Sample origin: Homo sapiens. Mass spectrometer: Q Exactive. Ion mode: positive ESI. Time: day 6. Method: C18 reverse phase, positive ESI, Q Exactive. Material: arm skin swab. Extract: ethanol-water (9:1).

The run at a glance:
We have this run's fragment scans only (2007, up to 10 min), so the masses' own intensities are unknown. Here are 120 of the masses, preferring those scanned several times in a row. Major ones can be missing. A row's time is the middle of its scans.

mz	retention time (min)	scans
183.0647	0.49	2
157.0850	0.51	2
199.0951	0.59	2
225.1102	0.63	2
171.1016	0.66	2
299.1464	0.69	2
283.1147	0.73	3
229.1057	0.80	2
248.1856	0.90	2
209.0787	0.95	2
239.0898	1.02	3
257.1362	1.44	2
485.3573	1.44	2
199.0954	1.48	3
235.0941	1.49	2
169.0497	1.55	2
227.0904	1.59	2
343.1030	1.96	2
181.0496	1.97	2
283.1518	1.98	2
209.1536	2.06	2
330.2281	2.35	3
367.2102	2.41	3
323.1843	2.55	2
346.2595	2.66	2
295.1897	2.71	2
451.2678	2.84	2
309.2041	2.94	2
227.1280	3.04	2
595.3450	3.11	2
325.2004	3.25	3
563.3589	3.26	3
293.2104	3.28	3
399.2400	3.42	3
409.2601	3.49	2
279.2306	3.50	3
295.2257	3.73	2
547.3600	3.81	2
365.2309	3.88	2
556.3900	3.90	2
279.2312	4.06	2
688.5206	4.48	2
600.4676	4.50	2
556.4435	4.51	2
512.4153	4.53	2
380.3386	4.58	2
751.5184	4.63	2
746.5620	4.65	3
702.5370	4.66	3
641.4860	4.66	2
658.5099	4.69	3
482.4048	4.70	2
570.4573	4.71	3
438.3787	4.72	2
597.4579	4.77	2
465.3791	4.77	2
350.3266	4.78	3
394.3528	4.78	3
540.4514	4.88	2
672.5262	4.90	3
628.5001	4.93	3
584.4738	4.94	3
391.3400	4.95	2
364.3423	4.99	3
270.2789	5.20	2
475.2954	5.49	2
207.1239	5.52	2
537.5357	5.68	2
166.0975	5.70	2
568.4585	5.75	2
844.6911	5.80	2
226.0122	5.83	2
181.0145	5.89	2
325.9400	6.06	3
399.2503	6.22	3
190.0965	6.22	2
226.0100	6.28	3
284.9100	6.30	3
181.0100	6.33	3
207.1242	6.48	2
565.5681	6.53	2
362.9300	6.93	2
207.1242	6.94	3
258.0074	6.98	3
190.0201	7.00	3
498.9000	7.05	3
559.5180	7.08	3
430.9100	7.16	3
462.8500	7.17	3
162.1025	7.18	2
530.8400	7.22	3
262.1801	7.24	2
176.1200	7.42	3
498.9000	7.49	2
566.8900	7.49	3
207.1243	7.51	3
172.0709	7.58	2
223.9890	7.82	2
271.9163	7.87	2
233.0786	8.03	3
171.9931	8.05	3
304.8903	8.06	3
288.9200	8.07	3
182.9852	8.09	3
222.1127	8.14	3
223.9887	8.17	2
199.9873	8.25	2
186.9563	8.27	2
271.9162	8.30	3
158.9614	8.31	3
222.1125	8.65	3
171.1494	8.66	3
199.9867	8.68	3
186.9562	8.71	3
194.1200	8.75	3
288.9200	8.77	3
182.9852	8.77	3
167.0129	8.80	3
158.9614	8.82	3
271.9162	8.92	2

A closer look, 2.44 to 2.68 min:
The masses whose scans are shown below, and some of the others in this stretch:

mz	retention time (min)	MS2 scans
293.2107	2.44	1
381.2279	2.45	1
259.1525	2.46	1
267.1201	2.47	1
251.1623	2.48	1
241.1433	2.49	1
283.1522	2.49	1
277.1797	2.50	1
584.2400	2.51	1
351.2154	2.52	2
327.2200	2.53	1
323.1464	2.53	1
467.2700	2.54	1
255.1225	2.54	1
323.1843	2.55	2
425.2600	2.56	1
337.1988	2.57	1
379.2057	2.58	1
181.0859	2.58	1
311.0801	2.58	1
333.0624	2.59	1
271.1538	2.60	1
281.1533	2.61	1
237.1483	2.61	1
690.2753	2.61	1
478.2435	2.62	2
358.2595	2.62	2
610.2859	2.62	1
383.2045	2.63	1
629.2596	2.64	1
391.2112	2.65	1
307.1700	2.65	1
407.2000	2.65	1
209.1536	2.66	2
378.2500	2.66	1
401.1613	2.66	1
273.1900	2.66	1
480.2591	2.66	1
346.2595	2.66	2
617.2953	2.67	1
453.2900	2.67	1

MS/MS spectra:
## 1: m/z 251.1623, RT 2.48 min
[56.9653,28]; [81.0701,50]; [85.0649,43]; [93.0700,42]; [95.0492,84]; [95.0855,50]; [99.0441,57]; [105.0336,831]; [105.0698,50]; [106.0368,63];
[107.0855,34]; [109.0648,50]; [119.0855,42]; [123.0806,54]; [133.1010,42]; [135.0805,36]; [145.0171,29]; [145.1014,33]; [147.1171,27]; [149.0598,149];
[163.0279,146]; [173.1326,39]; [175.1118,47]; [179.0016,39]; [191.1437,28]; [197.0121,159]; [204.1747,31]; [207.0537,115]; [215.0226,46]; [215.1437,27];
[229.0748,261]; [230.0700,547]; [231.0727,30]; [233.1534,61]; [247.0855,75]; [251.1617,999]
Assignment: Small ions: 133.1010 C10H13+, 119.0855 C9H11+, 105.0698 C8H9+, 95.0855 C7H11+, 81.0701 C6H9+.

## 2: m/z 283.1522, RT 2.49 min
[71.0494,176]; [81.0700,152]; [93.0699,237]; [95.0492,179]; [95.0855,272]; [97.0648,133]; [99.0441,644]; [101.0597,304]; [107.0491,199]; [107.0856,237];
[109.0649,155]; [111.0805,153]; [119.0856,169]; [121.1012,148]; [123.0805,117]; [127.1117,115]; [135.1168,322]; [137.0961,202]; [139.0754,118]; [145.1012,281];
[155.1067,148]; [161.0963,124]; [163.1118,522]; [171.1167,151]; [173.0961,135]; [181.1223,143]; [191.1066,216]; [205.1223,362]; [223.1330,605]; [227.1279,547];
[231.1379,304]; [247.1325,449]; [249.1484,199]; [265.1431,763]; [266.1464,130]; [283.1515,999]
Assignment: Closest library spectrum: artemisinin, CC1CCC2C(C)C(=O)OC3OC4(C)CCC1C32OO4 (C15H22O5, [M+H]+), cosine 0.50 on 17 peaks; too weak to name it. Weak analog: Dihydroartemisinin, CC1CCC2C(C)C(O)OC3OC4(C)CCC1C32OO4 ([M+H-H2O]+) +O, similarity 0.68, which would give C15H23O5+. Tentative formulas, best first: C15H23O5+, score 0.87. Assuming C15H23O5+: assigned product ions: 265.1431 C15H21O4+, 247.1325 C15H19O3+, 227.1279 C12H19O4+, 223.1330 C13H19O3+, 205.1223 C13H17O2+, 191.1066 C12H15O2+, 181.1223 C11H17O2+, 173.0961 C12H13O+, 171.1167 C13H15+, 163.1118 C11H15O+, 161.0963 C11H13O+, 155.1067 C9H15O2+, 145.1012 C11H13+, 139.0754 C8H11O2+, 137.0961 C9H13O+, 135.1168 C10H15+, 127.1117 C8H15O+, 123.0805 C8H11O+, 121.1012 C9H13+, 119.0856 C9H11+, 111.0805 C7H11O+, 109.0649 C7H9O+, 107.0856 C8H11+, 107.0491 C7H7O+, 101.0597 C5H9O2+, 99.0441 C5H7O2+, 97.0648 C6H9O+, 95.0855 C7H11+, 95.0492 C6H7O+, 93.0699 C7H9+, 81.0700 C6H9+, 71.0494 C4H7O+. Neutral losses: H2O to 265.1431, 2 H2O to 247.1325.

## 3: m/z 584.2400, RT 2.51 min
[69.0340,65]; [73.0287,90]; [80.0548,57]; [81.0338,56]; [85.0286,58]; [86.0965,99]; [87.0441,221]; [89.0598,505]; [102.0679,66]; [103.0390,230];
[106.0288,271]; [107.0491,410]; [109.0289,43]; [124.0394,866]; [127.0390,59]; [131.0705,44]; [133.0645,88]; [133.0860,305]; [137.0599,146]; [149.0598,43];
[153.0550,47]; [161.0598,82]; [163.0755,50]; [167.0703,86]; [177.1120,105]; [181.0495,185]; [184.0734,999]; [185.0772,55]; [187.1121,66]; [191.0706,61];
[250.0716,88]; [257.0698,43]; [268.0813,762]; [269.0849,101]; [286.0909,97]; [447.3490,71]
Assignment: Small ions: 103.0390 C4H7O3+, 89.0598 C4H9O2+, 87.0441 C4H7O2+, 86.0965 C5H12N+, 85.0286 C4H5O2+, 73.0287 C3H5O2+, 69.0340 C4H5O+. Commonly read as 89.0598 (polyethylene glycol unit), though other structures fit.

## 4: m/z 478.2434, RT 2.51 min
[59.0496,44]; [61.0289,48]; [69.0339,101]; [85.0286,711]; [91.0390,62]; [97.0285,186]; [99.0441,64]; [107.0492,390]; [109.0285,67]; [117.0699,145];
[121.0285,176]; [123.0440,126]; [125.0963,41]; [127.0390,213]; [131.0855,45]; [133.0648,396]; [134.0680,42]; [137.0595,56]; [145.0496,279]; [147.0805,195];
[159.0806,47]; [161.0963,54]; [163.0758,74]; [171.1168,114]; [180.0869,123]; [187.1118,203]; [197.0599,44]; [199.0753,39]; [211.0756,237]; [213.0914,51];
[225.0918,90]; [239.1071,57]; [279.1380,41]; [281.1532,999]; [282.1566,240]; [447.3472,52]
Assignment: Tentatively Aceroside I, OCC1OC(Oc2ccc3cc2Oc2ccc(cc2)CCC(O)CCCC3)C(O)C(O)C1O or a related isomer (C25H32O8, [M+NH4]+). Confidence 0.52.
Chance of each structure for C25H32O8 [M+NH4]+:
- Aceroside I, OCC1OC(Oc2ccc3cc2Oc2ccc(cc2)CCC(O)CCCC3)C(O)C(O)C1O 20%
- Aceroside B1, OCC1OC(Oc2ccc3cc2Oc2ccc(cc2)CCCCC(O)CC3)C(O)C(O)C1O 10%
- OCC1OC(Oc2cc3ccc2Oc2ccc(cc2)CCC(O)CCCC3)C(O)C(O)C1O 3%
- something else 67%
Annotated peaks:
- 59.0496 C3H7O+
- 61.0289 C2H5O2+
- 69.0339 C4H5O+
- 85.0286 C4H5O2+
- 91.0390 C3H7O3+
- 97.0285 C5H5O2+
- 99.0441 C5H7O2+
- 107.0492 C7H7O+
- 109.0285 C6H5O2+
- 117.0699 C9H9+
- 121.0285 C7H5O2+
- 123.0440 C7H7O2+
- 125.0963 C8H13O+
- 127.0390 C6H7O3+
- 131.0855 C10H11+
- 133.0648 C9H9O+
- 137.0595 C8H9O2+
- 145.0496 C6H9O4+
- 147.0805 C10H11O+
- 159.0806 C11H11O+
- 161.0963 C11H13O+
- 163.0758 C10H11O2+
- 171.1168 C13H15+
- 180.0869 C6H14NO5+
- 187.1118 C13H15O+
- 197.0599 C13H9O2+
- 211.0756 C14H11O2+
- 213.0914 C14H13O2+
- 225.0918 C15H13O2+
- 239.1071 C16H15O2+
- 281.1532 C19H21O2+

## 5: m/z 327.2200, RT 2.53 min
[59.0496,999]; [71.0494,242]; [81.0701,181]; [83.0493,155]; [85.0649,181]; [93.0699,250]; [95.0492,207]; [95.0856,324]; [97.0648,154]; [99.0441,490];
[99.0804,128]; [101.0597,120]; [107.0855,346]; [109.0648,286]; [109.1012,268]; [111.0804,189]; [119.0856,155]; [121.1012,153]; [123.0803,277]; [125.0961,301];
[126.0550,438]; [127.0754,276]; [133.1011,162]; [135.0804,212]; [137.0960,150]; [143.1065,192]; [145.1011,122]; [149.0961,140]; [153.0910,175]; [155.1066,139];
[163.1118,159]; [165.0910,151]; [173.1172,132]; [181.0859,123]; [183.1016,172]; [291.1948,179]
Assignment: Small ions: 133.1011 C10H13+, 121.1012 C9H13+, 119.0856 C9H11+, 109.1012 C8H13+, 107.0855 C8H11+, 95.0856 C7H11+, 93.0699 C7H9+, 81.0701 C6H9+, 59.0496 C3H7O+.

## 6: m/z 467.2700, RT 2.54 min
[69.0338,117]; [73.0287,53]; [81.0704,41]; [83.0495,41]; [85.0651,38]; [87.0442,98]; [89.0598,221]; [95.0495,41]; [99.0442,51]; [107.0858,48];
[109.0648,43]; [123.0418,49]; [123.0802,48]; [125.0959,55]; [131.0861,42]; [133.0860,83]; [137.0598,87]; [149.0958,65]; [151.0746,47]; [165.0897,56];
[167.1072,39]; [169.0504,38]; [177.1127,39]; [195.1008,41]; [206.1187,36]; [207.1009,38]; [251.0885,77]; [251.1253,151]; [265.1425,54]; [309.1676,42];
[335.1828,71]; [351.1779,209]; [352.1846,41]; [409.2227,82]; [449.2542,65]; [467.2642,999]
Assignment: Small ions: 131.0861 C10H11+, 107.0858 C8H11+, 95.0495 C6H7O+, 89.0598 C4H9O2+, 87.0442 C4H7O2+, 81.0704 C6H9+, 73.0287 C3H5O2+, 69.0338 C4H5O+. Commonly read as 89.0598 (polyethylene glycol unit), though other structures fit.

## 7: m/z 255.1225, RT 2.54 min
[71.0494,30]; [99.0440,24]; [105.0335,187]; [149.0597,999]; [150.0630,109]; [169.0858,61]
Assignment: Likely 2-[2-(2-hydroxyethoxy)ethoxy]ethyl benzoate, O=C(OCCOCCOCCO)c1ccccc1 (C13H18O5, [M+H]+). Confidence 0.79. Likely class: Benzene and substituted derivatives.
Chance of each structure for C13H18O5 [M+H]+:
- 2-[2-(2-hydroxyethoxy)ethoxy]ethyl benzoate, O=C(OCCOCCOCCO)c1ccccc1 79%
- something else 21%
Annotated peaks:
- 105.0335 C7H5O+ benzoyl
- 149.0597 C9H9O2+
- 169.0858 C9H13O3+ loss of C4H6O2

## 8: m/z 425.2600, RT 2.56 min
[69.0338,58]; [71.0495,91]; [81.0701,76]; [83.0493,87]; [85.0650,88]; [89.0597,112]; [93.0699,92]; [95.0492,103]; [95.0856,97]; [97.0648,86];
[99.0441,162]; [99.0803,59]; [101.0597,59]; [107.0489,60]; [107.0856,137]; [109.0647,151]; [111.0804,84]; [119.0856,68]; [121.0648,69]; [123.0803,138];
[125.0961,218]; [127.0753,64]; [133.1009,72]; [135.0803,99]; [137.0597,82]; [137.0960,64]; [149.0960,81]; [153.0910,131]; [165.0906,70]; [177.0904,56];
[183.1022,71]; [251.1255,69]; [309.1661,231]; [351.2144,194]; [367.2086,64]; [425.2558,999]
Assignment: Small ions: 133.1009 C10H13+, 119.0856 C9H11+, 107.0856 C8H11+, 95.0856 C7H11+, 93.0699 C7H9+, 89.0597 C4H9O2+, 81.0701 C6H9+, 71.0495 C4H7O+. Commonly read as 89.0597 (polyethylene glycol unit), though other structures fit.

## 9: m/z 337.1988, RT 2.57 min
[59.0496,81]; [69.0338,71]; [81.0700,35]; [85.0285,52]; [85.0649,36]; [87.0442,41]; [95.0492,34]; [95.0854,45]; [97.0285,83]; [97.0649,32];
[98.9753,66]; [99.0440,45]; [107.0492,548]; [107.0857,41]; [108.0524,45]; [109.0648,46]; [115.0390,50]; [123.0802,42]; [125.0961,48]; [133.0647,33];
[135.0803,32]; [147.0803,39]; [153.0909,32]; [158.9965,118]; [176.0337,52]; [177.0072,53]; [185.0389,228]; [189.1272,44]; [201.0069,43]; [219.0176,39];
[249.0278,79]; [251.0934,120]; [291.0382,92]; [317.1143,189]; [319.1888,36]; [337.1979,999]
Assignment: Best ion formula, uncertain: C17H30NaO5+.

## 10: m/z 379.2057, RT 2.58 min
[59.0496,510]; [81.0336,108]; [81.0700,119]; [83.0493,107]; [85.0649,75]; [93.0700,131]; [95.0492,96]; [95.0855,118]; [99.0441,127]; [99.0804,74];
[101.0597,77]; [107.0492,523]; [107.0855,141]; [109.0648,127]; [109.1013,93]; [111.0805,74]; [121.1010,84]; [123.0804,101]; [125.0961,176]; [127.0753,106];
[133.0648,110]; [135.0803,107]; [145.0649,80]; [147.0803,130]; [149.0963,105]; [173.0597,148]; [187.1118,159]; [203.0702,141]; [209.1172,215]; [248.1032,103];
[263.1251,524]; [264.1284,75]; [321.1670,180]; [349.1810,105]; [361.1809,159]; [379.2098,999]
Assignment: Small ions: 121.1010 C9H13+, 109.1013 C8H13+, 107.0855 C8H11+, 95.0855 C7H11+, 93.0700 C7H9+, 81.0700 C6H9+, 59.0496 C3H7O+.

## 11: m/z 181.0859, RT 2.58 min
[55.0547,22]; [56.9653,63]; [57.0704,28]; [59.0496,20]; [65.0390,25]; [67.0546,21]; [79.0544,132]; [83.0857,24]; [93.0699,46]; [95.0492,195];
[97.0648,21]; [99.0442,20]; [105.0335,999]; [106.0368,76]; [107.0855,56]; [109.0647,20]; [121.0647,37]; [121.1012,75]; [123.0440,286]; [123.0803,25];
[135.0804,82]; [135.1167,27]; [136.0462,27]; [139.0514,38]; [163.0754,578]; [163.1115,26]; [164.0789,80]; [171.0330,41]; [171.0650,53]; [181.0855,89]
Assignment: The ion is C10H13O3+. This scan alone may not settle the call. Confidence 0.97.
Annotated peaks:
- 79.0544 C6H7+
- 93.0699 C7H9+ loss of C3H4O3
- 95.0492 C6H7O+ loss of C4H6O2
- 105.0335 C7H5O+ loss of C3H8O2
- 107.0855 C8H11+ loss of C2H2O3
- 123.0440 C7H7O2+ loss of C3H6O
- 135.0804 C9H11O+ loss of CH2O2
- 163.0754 C10H11O2+ loss of H2O
- 181.0855 precursor

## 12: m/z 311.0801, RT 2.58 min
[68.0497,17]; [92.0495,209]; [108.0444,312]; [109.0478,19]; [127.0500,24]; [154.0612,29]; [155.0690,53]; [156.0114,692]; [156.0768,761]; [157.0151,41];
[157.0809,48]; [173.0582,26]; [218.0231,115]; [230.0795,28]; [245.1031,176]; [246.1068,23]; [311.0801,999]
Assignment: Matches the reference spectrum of Sulfadimethoxine. Formula C12H14N4O4S, ion [M+H]+, structure COc1cc(NS(=O)(=O)c2ccc(N)cc2)nc(OC)n1. Could also be Sulfadoxine (COc1ncnc(NS(=O)(=O)c2ccc(N)cc2)c1OC). Compound class: Benzenoids > Benzene and substituted derivatives.
Annotated peaks:
- 92.0495 C6H6N+
- 108.0444 C6H6NO+
- 127.0500 C5H7N2O2+
- 154.0612 C6H8N3O2+
- 156.0114 C6H6NO2S+
- 156.0768 C6H10N3O2+
- 218.0231 C6H8N3O4S+ loss of C6H7N
- 245.1031 C12H13N4O2+ loss of H2O2S
- 311.0801 precursor

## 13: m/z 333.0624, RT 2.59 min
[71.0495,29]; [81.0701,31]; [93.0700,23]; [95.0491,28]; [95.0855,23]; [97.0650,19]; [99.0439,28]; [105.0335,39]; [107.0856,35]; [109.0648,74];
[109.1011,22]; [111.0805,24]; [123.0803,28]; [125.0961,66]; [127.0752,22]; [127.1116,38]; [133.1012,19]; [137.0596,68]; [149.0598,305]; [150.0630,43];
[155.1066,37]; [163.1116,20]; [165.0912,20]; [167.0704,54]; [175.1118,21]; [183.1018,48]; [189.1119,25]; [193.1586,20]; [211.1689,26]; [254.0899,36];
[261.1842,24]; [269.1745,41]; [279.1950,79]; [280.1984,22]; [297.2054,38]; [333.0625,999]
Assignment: Elutes with scan 12, and together they fit one molecule, C12H14N4O4S, as [M+H]+ there and [M+Na]+ here. Tentatively Sulfadimethoxine, COc1cc(NS(=O)(=O)c2ccc(N)cc2)nc(OC)n1 or a related isomer (C12H14N4O4S, [M+Na]+). Another ion of the same compound would help confirm this. Confidence 0.60.
Annotated peaks:
- 71.0495 C4H7O+
- 81.0701 C6H9+
- 93.0700 C7H9+
- 95.0491 C6H7O+
- 95.0855 C7H11+
- 97.0650 C6H9O+
- 99.0439 C5H7O2+
- 105.0335 C7H5O+
- 107.0856 C8H11+
- 109.0648 C7H9O+
- 109.1011 C8H13+
- 111.0805 C7H11O+
- 123.0803 C8H11O+
- 125.0961 C8H13O+
- 127.0752 C7H11O2+
- 133.1012 C10H13+
- 137.0596 C8H9O2+
- 149.0598 C9H9O2+
- 165.0912 C10H13O2+
- 167.0704 C9H11O3+
- 183.1018 C11H14NNa+•
- 254.0899 C12H13N3NaO2+ loss of HNO2S
- 333.0625 precursor

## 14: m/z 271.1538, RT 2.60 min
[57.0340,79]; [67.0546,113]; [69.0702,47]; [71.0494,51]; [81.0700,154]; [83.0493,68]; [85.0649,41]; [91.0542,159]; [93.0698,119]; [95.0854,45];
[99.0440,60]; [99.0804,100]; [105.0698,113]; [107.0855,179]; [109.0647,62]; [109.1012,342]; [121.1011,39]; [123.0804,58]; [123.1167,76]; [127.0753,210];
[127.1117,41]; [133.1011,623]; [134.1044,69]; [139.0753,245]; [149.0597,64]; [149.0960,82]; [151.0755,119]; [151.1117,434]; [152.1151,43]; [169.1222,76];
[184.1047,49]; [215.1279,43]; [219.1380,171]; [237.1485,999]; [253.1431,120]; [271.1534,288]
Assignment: Best ion formula, uncertain: C14H23O5+. This scan alone may not settle the call. Confidence 0.72.
Annotated peaks:
- 57.0340 C3H5O+
- 67.0546 C5H7+
- 69.0702 C5H9+
- 71.0494 C4H7O+
- 81.0700 C6H9+
- 83.0493 C5H7O+
- 85.0649 C5H9O+
- 91.0542 C7H7+
- 93.0698 C7H9+
- 95.0854 C7H11+
- 99.0440 C5H7O2+
- 99.0804 C6H11O+
- 105.0698 C8H9+
- 107.0855 C8H11+
- 109.0647 C7H9O+
- 109.1012 C8H13+
- 123.0804 C8H11O+
- 123.1167 C9H15+
- 127.0753 C7H11O2+
- 127.1117 C8H15O+
- 133.1011 C10H13+
- 139.0753 C8H11O2+
- 149.0597 C9H9O2+
- 149.0960 C10H13O+
- 151.0755 C9H11O2+
- 151.1117 C10H15O+
- 169.1222 C10H17O2+
- 215.1279 C11H19O4+ loss of C3H4O
- 253.1431 C14H21O4+ loss of H2O
- 271.1534 precursor

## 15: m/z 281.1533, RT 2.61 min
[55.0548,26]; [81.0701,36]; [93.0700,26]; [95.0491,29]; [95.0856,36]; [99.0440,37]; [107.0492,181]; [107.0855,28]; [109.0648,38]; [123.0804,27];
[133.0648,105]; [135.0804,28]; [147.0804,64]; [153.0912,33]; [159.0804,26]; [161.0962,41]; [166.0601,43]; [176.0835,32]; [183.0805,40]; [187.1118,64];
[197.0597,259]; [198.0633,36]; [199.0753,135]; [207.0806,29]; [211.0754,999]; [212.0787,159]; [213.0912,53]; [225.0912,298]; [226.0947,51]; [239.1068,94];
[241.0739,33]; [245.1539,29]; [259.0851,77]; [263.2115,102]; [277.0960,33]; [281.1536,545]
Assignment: Ion C19H21O2+, likely [M+H]+ of C19H20O2; structure open. Confidence 0.78.
Chance of each structure for C19H20O2 [M+H]+:
- Oc1ccc2cc1-c1cc(ccc1O)CCCC=CCC2 (in silico) 7%
- Oc1ccc2cc1Oc1ccc(cc1)CCCC=CCC2 4%
- something else 89%
Annotated peaks:
- 107.0492 C7H7O+
- 133.0648 C9H9O+
- 147.0804 C10H11O+
- 161.0962 C11H13O+
- 187.1118 C13H15O+ loss of C6H6O
- 197.0597 C13H9O2+ loss of C6H12
- 199.0753 C13H11O2+ loss of C6H10
- 211.0754 C14H11O2+ loss of C5H10
- 213.0912 C14H13O2+ loss of C5H8
- 225.0912 C15H13O2+ loss of C4H8
- 239.1068 C16H15O2+ loss of C3H6
- 281.1536 precursor

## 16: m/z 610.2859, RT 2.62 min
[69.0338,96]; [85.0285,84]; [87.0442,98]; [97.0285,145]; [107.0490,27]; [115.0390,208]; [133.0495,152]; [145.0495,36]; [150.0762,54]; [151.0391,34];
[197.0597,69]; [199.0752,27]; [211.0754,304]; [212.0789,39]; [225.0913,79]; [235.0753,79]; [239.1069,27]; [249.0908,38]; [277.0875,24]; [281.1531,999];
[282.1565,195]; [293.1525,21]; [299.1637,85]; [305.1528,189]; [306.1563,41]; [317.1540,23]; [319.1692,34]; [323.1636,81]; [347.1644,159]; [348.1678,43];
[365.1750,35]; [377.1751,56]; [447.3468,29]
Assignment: Tentatively Aceroside III, OCC1(O)COC(OCC2OC(OC3CCCCc4ccc(O)c(c4)Oc4ccc(cc4)CC3)C(O)C(O)C2O)C1O or a related isomer (C30H40O12, [M+NH4]+). Confidence 0.52.
Chance of each structure for C30H40O12 [M+NH4]+:
- Aceroside III, OCC1(O)COC(OCC2OC(OC3CCCCc4ccc(O)c(c4)Oc4ccc(cc4)CC3)C(O)C(O)C2O)C1O 34%
- OCC1(O)COC(OCC2OC(OC3CCCCc4ccc(O)c(c4)Oc4cccc(c4)CC3)C(O)C(O)C2O)C1O 13%
- something else 53%
Annotated peaks:
- 69.0338 C4H5O+
- 85.0285 C4H5O2+
- 87.0442 C4H7O2+
- 97.0285 C5H5O2+
- 115.0390 C5H7O3+
- 133.0495 C5H9O4+
- 150.0762 C5H12NO4+
- 197.0597 C13H9O2+
- 211.0754 C14H11O2+
- 225.0913 C15H13O2+
- 235.0753 C16H11O2+
- 281.1531 C19H21O2+
- 299.1637 C19H23O3+
- 305.1528 C21H21O2+
- 323.1636 C21H23O3+

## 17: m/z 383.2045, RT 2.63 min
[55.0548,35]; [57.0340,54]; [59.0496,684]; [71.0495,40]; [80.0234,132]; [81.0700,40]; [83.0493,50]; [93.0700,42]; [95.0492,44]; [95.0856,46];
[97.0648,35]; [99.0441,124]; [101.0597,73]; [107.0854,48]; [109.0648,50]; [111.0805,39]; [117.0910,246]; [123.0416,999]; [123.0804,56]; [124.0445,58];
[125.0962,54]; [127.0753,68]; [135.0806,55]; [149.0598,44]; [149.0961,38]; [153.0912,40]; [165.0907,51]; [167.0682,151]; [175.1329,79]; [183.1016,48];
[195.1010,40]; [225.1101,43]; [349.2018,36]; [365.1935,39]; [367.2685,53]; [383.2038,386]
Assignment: Best ion formula, uncertain: C18H32NaO7+. Another ion of the same compound would help confirm this. Confidence 0.63.
Annotated peaks:
- 57.0340 C3H5O+
- 59.0496 C3H7O+
- 83.0493 C5H7O+
- 93.0700 C7H9+
- 95.0492 C6H7O+
- 95.0856 C7H11+
- 99.0441 C5H7O2+
- 101.0597 C5H9O2+
- 107.0854 C8H11+
- 109.0648 C7H9O+
- 117.0910 C6H13O2+
- 123.0416 C5H8NaO2+
- 123.0804 C8H11O+
- 125.0962 C8H13O+
- 127.0753 C7H11O2+
- 135.0806 C9H11O+
- 149.0598 C9H9O2+
- 153.0912 C9H13O2+
- 165.0907 C10H13O2+
- 167.0682 C7H12NaO3+
- 175.1329 C9H19O3+
- 183.1016 C10H15O3+
- 225.1101 C10H18NaO4+
- 383.2038 precursor

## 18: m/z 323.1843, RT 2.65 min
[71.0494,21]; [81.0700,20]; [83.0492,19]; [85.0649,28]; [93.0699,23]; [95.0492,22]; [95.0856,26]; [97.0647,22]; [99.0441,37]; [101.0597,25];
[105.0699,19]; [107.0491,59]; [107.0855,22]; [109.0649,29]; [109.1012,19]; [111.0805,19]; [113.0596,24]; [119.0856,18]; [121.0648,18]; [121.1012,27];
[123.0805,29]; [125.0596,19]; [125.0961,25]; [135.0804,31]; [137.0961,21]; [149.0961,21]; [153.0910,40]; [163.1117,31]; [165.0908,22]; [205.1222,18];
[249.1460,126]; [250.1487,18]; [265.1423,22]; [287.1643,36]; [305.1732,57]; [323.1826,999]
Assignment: Neutral losses: H2O to 305.1732, 2 H2O to 287.1643. Small ions: 121.1012 C9H13+, 119.0856 C9H11+, 109.1012 C8H13+, 107.0855 C8H11+, 105.0699 C8H9+, 95.0856 C7H11+, 93.0699 C7H9+, 81.0700 C6H9+.

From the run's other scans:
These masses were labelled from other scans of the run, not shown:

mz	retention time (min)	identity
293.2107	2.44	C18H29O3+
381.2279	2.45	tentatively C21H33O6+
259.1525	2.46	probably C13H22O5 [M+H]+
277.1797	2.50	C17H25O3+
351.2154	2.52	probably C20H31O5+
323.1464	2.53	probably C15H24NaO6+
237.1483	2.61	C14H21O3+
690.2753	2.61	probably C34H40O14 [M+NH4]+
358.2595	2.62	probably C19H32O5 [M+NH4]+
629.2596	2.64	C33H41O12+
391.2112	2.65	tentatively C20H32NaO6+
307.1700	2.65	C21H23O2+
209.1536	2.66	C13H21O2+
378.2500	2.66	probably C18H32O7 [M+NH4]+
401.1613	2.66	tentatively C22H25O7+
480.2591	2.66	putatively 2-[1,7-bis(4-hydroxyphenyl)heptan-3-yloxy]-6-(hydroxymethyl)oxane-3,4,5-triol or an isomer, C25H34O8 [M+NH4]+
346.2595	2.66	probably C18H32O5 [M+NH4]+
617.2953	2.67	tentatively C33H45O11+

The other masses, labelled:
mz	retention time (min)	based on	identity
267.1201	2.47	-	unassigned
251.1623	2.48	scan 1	unassigned
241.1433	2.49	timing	probably [M+H-H2O]+ of the molecule that gives 259.1525 (C13H22O5)
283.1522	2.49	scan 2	unassigned
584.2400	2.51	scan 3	unassigned
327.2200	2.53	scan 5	unassigned
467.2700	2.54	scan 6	unassigned
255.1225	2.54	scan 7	likely 2-[2-(2-hydroxyethoxy)ethoxy]ethyl benzoate, C13H18O5 [M+H]+, usually a lab contaminant
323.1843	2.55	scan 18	unassigned
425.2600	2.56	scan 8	unassigned
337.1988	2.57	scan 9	tentatively C17H30NaO5+
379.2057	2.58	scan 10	unassigned
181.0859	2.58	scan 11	probably C10H13O3+
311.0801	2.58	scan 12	putatively Sulfadimethoxine or an isomer, C12H14N4O4S [M+H]+, often an added standard
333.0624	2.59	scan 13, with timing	probably [M+Na]+ of the molecule that gives 311.0801 (putatively Sulfadimethoxine or an isomer), often an added standard
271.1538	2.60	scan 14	tentatively C14H23O5+
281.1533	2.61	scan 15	probably C19H20O2 [M+H]+
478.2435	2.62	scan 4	tentatively Aceroside I or an isomer, C25H32O8 [M+NH4]+
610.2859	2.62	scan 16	tentatively Aceroside III or an isomer, C30H40O12 [M+NH4]+
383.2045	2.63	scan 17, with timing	probably [M+Na]+ of the molecule that gives 378.2500 (C18H32O7)
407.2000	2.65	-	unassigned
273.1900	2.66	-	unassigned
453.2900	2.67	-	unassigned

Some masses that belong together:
- At 2.46 min, 2 masses probably come from one molecule, C13H22O5: 259.1525 [M+H]+ and 241.1433 [M+H-H2O]+.
- At 2.58 min, 2 masses probably come from one molecule, putatively Sulfadimethoxine or an isomer (C12H14N4O4S), often an added standard: 311.0801 [M+H]+ and 333.0624 [M+Na]+.
- At 2.66 min, 2 masses probably come from one molecule, C18H32O7: 378.2500 [M+NH4]+ and 383.2045 [M+Na]+.